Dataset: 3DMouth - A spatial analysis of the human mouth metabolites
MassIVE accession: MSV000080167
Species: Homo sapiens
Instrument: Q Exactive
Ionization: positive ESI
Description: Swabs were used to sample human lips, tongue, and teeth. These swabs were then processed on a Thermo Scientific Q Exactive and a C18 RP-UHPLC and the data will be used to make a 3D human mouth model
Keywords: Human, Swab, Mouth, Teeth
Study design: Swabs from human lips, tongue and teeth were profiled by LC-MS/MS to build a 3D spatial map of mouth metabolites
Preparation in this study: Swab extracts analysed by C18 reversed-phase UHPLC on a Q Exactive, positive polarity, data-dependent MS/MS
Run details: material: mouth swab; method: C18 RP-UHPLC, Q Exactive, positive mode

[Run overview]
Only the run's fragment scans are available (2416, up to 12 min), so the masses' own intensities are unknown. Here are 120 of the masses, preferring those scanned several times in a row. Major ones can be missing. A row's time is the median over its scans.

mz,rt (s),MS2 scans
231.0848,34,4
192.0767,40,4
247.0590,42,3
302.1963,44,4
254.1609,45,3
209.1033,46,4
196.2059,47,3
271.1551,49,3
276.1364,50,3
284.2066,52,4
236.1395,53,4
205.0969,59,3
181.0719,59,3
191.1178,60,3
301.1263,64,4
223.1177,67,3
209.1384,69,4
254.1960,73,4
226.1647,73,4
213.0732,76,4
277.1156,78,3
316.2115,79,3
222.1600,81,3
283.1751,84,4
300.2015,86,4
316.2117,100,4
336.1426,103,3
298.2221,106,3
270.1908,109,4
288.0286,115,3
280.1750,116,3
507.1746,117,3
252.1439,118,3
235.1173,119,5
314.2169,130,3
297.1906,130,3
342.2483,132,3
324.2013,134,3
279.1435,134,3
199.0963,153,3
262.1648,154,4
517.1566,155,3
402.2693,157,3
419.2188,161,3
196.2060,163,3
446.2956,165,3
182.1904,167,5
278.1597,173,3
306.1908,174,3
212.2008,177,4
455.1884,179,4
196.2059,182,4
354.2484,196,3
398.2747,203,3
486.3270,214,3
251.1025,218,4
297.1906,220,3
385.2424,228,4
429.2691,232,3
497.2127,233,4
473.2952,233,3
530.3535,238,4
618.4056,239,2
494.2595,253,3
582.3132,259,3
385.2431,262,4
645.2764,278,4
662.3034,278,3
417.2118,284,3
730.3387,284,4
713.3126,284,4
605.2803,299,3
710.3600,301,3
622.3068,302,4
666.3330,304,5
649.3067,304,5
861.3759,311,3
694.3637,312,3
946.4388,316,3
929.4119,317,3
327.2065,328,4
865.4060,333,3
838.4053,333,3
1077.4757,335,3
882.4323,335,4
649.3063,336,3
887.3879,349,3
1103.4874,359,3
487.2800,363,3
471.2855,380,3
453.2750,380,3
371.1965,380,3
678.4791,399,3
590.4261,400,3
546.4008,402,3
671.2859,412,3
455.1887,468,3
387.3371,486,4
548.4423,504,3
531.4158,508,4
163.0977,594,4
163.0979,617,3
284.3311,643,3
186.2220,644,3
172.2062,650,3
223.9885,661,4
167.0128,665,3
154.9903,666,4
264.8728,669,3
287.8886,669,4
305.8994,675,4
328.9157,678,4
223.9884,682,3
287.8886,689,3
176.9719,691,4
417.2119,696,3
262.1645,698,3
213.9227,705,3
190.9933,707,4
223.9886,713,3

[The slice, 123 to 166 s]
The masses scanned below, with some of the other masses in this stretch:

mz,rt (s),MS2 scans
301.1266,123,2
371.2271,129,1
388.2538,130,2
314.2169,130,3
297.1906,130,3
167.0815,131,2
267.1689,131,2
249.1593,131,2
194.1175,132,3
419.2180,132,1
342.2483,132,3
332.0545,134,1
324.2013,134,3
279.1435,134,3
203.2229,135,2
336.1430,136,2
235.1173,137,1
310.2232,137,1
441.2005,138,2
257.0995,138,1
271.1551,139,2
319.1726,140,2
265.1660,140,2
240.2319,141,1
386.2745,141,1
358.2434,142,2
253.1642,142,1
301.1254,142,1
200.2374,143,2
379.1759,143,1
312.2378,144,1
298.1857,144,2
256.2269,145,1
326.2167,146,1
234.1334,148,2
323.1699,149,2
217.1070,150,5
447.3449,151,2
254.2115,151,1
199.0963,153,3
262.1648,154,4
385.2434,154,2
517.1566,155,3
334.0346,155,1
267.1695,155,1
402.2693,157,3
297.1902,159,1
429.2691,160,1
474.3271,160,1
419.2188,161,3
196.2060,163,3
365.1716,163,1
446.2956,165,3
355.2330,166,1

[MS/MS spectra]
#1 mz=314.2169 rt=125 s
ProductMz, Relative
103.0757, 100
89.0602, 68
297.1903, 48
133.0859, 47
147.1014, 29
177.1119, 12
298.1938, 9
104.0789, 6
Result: C13H32NO7+; most likely C13H28O7 as [M+NH4]+. No structure assigned. Estimated probability 0.99. Likely class: Organooxygen compounds.
Chance of each structure for C13H28O7 [M+NH4]+:
hexaethylene glycol monomethyl ether, COCCOCCOCCOCCOCCOCCO (0.50)
something else (0.50)
Annotated peaks:
297.1903 = C13H29O7+
147.1014 = C7H15O3+
103.0757 = C5H11O2+
89.0602 = C4H9O2+

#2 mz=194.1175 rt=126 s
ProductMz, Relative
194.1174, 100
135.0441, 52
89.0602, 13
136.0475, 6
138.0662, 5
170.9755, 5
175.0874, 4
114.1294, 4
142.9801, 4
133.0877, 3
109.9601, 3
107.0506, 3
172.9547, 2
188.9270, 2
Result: Composition C11H16NO2+; not identified further. Estimated probability 0.99.
Annotated peaks:
194.1174 = precursor
135.0441 = C8H7O2+
107.0506 = C7H7O+

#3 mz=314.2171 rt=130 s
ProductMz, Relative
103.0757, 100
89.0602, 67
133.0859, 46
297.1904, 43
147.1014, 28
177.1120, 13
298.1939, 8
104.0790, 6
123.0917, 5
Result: C13H32NO7+; most likely C13H28O7 as [M+NH4]+. No structure assigned. Estimated probability 1.00. Likely class: Organooxygen compounds.
Chance of each structure for C13H28O7 [M+NH4]+:
hexaethylene glycol monomethyl ether, COCCOCCOCCOCCOCCOCCO (0.50)
something else (0.50)
Annotated peaks:
297.1904 = C13H29O7+
147.1014 = C7H15O3+
103.0757 = C5H11O2+
89.0602 = C4H9O2+

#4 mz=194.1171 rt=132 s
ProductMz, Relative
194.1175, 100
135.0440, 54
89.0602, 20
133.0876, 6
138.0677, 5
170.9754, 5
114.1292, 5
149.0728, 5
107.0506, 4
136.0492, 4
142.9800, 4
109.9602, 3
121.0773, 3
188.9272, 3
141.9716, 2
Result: Composition C11H16NO2+; not identified further. Estimated probability 0.99.
Annotated peaks:
194.1175 = precursor
135.0440 = C8H7O2+
107.0506 = C7H7O+

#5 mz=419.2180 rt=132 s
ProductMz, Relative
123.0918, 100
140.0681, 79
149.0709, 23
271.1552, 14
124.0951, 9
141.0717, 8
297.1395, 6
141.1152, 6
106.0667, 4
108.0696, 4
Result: [M+H]+ of C23H26N6O2; a weak lead is Cc1ccc(NC(=O)NC(C)c2ccccn2)cc1NC(=O)NC(C)c1ccccn1 or something close to it. Estimated probability 0.51. Likely class: Benzene and substituted derivatives.
Annotated peaks:
297.1395 = C21H17N2+
271.1552 = C15H19N4O+
149.0709 = C8H9N2O+
123.0918 = C7H11N2+

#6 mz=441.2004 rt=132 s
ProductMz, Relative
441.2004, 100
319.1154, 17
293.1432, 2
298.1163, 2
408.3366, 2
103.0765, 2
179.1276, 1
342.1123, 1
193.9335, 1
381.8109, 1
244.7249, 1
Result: [M+Na]+ of C23H26N6O2; a weak lead is Cc1ccc(NC(=O)NC(C)c2ccccn2)cc1NC(=O)NC(C)c1ccccn1 or something close to it. Estimated probability 0.51. Likely class: Benzene and substituted derivatives. Another ion of the same compound would help confirm this.
Annotated peaks:
441.2004 = precursor
319.1154 = C16H16N4NaO2+
293.1432 = C19H19NO2+•
179.1276 = C7H16N4Na+
103.0765 = C5H11O2+

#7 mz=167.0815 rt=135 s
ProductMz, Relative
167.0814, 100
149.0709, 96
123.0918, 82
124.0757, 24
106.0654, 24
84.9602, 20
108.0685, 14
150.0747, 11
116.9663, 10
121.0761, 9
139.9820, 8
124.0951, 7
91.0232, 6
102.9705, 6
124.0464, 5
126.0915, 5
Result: C8H11N2O2+; most likely C8H10N2O2 as [M+H]+. No structure assigned. Estimated probability 0.97.
Annotated peaks:
167.0814 = precursor
149.0709 = C8H9N2O+
124.0757 = C7H10NO+
123.0918 = C7H11N2+
121.0761 = C7H9N2+
108.0685 = C6H8N2+•
106.0654 = C7H8N+

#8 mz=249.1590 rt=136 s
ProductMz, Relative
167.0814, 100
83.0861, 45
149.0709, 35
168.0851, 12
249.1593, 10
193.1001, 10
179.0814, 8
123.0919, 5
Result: C14H21N2O2+; most likely C14H20N2O2 as [M+H]+. No structure assigned. Estimated probability 0.93. Likely class: Benzene and substituted derivatives.
Annotated peaks:
249.1593 = precursor
179.0814 = C9H11N2O2+
167.0814 = C8H11N2O2+
149.0709 = C8H9N2O+
123.0919 = C7H11N2+
83.0861 = C6H11+

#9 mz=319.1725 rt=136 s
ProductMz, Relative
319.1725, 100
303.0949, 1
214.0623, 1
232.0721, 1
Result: Tentative composition C13H28NaO7+. Another ion of the same compound would help confirm this.

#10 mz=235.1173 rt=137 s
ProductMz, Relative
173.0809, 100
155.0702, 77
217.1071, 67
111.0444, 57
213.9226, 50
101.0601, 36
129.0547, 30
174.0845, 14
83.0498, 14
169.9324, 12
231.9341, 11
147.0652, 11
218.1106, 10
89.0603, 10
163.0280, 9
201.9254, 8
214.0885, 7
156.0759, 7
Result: C10H19O6+; most likely C10H18O6 as [M+H]+. No structure assigned. Estimated probability 1.00.
Chance of each structure for C10H18O6 [M+H]+:
6-[2-(2-hydroxyethoxy)ethoxy]-6-oxohexanoic acid, O=C(O)CCCCC(=O)OCCOCCO (0.10)
bis(2-hydroxyethyl) hexanedioate, O=C(CCCCC(=O)OCCO)OCCO (0.06)
something else (0.84)
Annotated peaks:
217.1071 = C10H17O5+
147.0652 = C6H11O4+
129.0547 = C6H9O3+
111.0444 = C6H7O2+
101.0601 = C5H9O2+
89.0603 = C4H9O2+
83.0498 = C5H7O+

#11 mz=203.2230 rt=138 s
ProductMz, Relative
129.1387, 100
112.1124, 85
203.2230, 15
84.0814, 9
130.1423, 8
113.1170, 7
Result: [M+H]+ of C10H26N4, probably Spermine, NCCCNCCCCNCCCN. Estimated probability 0.86. Likely class: Organonitrogen compounds. A better scan would help confirm this.
Chance of each structure for C10H26N4 [M+H]+:
Spermine, NCCCNCCCCNCCCN (0.86)
something else (0.14)
Annotated peaks:
203.2230 = precursor
129.1387 = C7H17N2+
84.0814 = C5H10N+

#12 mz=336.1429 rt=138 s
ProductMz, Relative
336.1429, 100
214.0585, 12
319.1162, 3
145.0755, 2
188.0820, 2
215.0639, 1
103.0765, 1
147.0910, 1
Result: C16H19N5NaO2+; most likely C16H19N5O2 as [M+Na]+. No structure assigned. Estimated probability 0.82.
Annotated peaks:
336.1429 = precursor
319.1162 = C16H16N4NaO2+
214.0585 = C9H9N3NaO2+
188.0820 = C10H10N3O+
147.0910 = C9H11N2+
145.0755 = C9H9N2+
103.0765 = C5H11O2+

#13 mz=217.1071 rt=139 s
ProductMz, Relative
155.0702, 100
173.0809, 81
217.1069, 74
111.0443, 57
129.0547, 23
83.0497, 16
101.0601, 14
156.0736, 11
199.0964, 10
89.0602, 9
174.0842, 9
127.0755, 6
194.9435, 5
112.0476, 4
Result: Composition C10H17O5+; not identified further. Estimated probability 0.99.
Annotated peaks:
217.1069 = precursor
199.0964 = C10H15O4+
129.0547 = C6H9O3+
127.0755 = C7H11O2+
111.0443 = C6H7O2+
101.0601 = C5H9O2+
89.0602 = C4H9O2+
83.0497 = C5H7O+

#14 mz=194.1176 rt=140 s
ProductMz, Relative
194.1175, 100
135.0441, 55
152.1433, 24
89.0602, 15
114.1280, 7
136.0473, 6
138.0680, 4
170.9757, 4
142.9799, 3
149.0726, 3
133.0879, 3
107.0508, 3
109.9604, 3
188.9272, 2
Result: Composition C11H16NO2+; not identified further. Estimated probability 0.99.
Annotated peaks:
194.1175 = precursor
135.0441 = C8H7O2+

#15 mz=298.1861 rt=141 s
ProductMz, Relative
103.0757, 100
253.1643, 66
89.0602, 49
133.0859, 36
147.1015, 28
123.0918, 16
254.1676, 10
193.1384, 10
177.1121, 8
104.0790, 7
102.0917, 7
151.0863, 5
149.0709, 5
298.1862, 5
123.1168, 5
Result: C12H28NO7+; most likely C12H24O7 as [M+NH4]+. No structure assigned. Estimated probability 0.96.
Chance of each structure for C12H24O7 [M+NH4]+:
COCCOCCOCCOCCOCCOC=O (0.17)
something else (0.83)
Annotated peaks:
298.1862 = precursor
253.1643 = C11H25O6+
177.1121 = C8H17O4+
147.1015 = C7H15O3+
123.1168 = C9H15+
103.0757 = C5H11O2+
89.0602 = C4H9O2+

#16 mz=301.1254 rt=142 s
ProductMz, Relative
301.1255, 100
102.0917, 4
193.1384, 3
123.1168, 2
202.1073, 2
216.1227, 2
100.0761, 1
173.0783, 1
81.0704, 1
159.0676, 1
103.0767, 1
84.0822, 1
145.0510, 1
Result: By mass alone: 123.1168 C9H15+, 103.0767 C5H11O2+, 84.0822 C5H10N+, 81.0704 C6H9+. Formula: undetermined. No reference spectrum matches.

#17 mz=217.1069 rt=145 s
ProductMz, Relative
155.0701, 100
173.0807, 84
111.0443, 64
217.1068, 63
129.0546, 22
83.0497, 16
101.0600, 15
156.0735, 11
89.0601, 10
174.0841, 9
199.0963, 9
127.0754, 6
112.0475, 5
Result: Composition C10H17O5+; not identified further. Estimated probability 0.99.
Annotated peaks:
217.1068 = precursor
199.0963 = C10H15O4+
129.0546 = C6H9O3+
127.0754 = C7H11O2+
111.0443 = C6H7O2+
101.0600 = C5H9O2+
89.0601 = C4H9O2+
83.0497 = C5H7O+

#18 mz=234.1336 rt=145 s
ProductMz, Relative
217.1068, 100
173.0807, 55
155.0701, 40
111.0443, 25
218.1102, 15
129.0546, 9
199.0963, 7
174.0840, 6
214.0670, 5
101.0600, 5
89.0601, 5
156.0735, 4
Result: Composition C10H20NO5+; not identified further. Estimated probability 1.00.
Annotated peaks:
217.1068 = C10H17O5+
199.0963 = C10H15O4+
129.0546 = C6H9O3+
111.0443 = C6H7O2+
101.0600 = C5H9O2+
89.0601 = C4H9O2+

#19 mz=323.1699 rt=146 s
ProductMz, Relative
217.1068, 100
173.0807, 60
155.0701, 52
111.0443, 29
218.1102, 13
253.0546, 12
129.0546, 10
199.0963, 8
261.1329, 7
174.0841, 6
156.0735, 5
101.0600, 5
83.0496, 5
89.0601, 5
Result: Composition C14H27O8+; not identified further. Estimated probability 0.98. Likely class: Fatty Acyls.
Annotated peaks:
261.1329 = C12H21O6+
217.1068 = C10H17O5+
129.0546 = C6H9O3+
111.0443 = C6H7O2+
101.0600 = C5H9O2+
89.0601 = C4H9O2+
83.0496 = C5H7O+

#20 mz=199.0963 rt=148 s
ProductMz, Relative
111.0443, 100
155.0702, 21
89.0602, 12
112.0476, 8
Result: Composition C10H15O4+; not identified further. Estimated probability 1.00.
Annotated peaks:
111.0443 = C6H7O2+
89.0602 = C4H9O2+

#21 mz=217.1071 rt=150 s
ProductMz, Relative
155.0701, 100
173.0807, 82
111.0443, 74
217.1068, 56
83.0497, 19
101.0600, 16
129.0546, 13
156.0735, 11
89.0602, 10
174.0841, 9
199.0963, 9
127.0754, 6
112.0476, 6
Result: Composition C10H17O5+; not identified further. Estimated probability 0.99.
Annotated peaks:
217.1068 = precursor
199.0963 = C10H15O4+
129.0546 = C6H9O3+
127.0754 = C7H11O2+
111.0443 = C6H7O2+
101.0600 = C5H9O2+
89.0602 = C4H9O2+
83.0497 = C5H7O+

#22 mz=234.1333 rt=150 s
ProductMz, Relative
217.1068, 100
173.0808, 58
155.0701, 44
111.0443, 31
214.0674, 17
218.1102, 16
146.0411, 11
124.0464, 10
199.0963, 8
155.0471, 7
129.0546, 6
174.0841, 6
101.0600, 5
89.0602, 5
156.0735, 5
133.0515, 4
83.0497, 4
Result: Composition C10H20NO5+; not identified further. Estimated probability 1.00.
Annotated peaks:
217.1068 = C10H17O5+
199.0963 = C10H15O4+
129.0546 = C6H9O3+
111.0443 = C6H7O2+
101.0600 = C5H9O2+
89.0602 = C4H9O2+
83.0497 = C5H7O+

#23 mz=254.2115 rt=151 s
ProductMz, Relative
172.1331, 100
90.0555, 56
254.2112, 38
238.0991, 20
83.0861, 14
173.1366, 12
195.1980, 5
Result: Composition C15H28NO2+; not identified further. Estimated probability 0.94.
Annotated peaks:
254.2112 = precursor
172.1331 = C9H18NO2+
90.0555 = C3H8NO2+
83.0861 = C6H11+

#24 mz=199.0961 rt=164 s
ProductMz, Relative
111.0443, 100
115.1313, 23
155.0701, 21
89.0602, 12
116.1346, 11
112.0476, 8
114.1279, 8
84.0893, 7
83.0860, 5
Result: Tentative composition C10H15O4+. Estimated probability 0.69.
Annotated peaks:
111.0443 = C6H7O2+
89.0602 = C4H9O2+
83.0860 = C6H11+

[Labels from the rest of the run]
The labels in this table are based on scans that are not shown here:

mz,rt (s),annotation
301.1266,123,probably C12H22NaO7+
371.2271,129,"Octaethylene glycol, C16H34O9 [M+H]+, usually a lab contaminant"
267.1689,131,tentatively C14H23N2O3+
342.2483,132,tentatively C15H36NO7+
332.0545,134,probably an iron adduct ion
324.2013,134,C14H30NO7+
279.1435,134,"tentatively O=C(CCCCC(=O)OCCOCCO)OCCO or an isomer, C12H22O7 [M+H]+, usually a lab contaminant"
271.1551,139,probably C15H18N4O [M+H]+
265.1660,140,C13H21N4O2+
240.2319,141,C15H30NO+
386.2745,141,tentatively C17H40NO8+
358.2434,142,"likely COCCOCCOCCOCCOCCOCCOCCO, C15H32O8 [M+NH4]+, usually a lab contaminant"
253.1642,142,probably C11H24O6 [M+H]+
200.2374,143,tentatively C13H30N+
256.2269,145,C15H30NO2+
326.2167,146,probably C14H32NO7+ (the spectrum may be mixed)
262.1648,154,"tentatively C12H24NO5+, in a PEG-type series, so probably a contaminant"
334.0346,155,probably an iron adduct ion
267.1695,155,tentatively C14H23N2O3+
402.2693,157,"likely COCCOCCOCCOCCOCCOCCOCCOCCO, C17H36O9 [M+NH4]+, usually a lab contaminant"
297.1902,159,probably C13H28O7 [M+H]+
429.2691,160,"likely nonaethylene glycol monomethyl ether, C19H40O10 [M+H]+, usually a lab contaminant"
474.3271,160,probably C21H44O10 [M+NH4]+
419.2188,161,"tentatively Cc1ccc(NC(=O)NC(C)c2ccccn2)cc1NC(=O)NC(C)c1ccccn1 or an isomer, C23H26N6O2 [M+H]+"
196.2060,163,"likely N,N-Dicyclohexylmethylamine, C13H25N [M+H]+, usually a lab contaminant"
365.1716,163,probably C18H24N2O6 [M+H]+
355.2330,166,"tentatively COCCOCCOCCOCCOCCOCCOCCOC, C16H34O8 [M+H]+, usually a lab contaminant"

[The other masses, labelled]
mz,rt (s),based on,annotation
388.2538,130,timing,"probably [M+NH4]+ of the molecule that gives 371.2271 (Octaethylene glycol), usually a lab contaminant"
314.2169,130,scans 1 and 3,"probably C13H28O7 [M+NH4]+, in a PEG-type series, so probably a contaminant"
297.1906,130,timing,"probably [M+H]+ of the molecule that gives 314.2169 (C13H28O7), in a PEG-type series, so probably a contaminant"
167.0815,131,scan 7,probably C8H10N2O2 [M+H]+
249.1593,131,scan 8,probably C14H20N2O2 [M+H]+
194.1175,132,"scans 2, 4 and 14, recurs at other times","C11H16NO2+ (perhaps background, or a peak's tail)"
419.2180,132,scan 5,"tentatively Cc1ccc(NC(=O)NC(C)c2ccccn2)cc1NC(=O)NC(C)c1ccccn1 or an isomer, C23H26N6O2 [M+H]+"
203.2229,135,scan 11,"likely Spermine, C10H26N4 [M+H]+"
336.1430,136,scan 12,probably C16H19N5O2 [M+Na]+
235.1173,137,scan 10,probably C10H18O6 [M+H]+
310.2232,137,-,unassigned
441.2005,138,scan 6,"tentatively Cc1ccc(NC(=O)NC(C)c2ccccn2)cc1NC(=O)NC(C)c1ccccn1 or an isomer, C23H26N6O2 [M+Na]+"
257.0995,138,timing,probably [M+Na]+ of the molecule that gives 235.1173 (C10H18O6)
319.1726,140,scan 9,tentatively C13H28NaO7+
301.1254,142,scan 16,unassigned
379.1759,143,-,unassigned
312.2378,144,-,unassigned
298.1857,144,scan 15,"probably C12H24O7 [M+NH4]+, in a PEG-type series, so probably a contaminant"
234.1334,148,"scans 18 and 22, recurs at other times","C10H20NO5+ (perhaps background, or a peak's tail)"
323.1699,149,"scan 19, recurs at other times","C14H27O8+ (perhaps background, or a peak's tail)"
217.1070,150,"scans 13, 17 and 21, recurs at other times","C10H17O5+ (perhaps background, or a peak's tail)"
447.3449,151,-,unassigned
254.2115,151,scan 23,C15H28NO2+
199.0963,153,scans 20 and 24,C10H15O4+
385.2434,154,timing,"probably [M+H]+ of the molecule that gives 402.2693 (likely COCCOCCOCCOCCOCCOCCOCCOCCO), usually a lab contaminant"
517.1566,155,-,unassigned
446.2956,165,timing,"probably [M+NH4]+ of the molecule that gives 429.2691 (likely nonaethylene glycol monomethyl ether), usually a lab contaminant"

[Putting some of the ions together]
- At 129 s, 2 masses probably come from one molecule, Octaethylene glycol (C16H34O9), usually a lab contaminant: 371.2271 [M+H]+ and 388.2538 [M+NH4]+.
- At 130 s, 2 masses probably come from one molecule, C13H28O7, in a PEG-type series, so probably a contaminant: 314.2169 [M+NH4]+ and 297.1906 [M+H]+.
- At 137 s, 2 masses probably come from one molecule, C10H18O6: 235.1173 [M+H]+ and 257.0995 [M+Na]+.
- At 157 s, 2 masses probably come from one molecule, likely COCCOCCOCCOCCOCCOCCOCCOCCO (C17H36O9), usually a lab contaminant: 402.2693 [M+NH4]+ and 385.2434 [M+H]+.
- At 160 s, 2 masses probably come from one molecule, likely nonaethylene glycol monomethyl ether (C19H40O10), usually a lab contaminant: 429.2691 [M+H]+ and 446.2956 [M+NH4]+.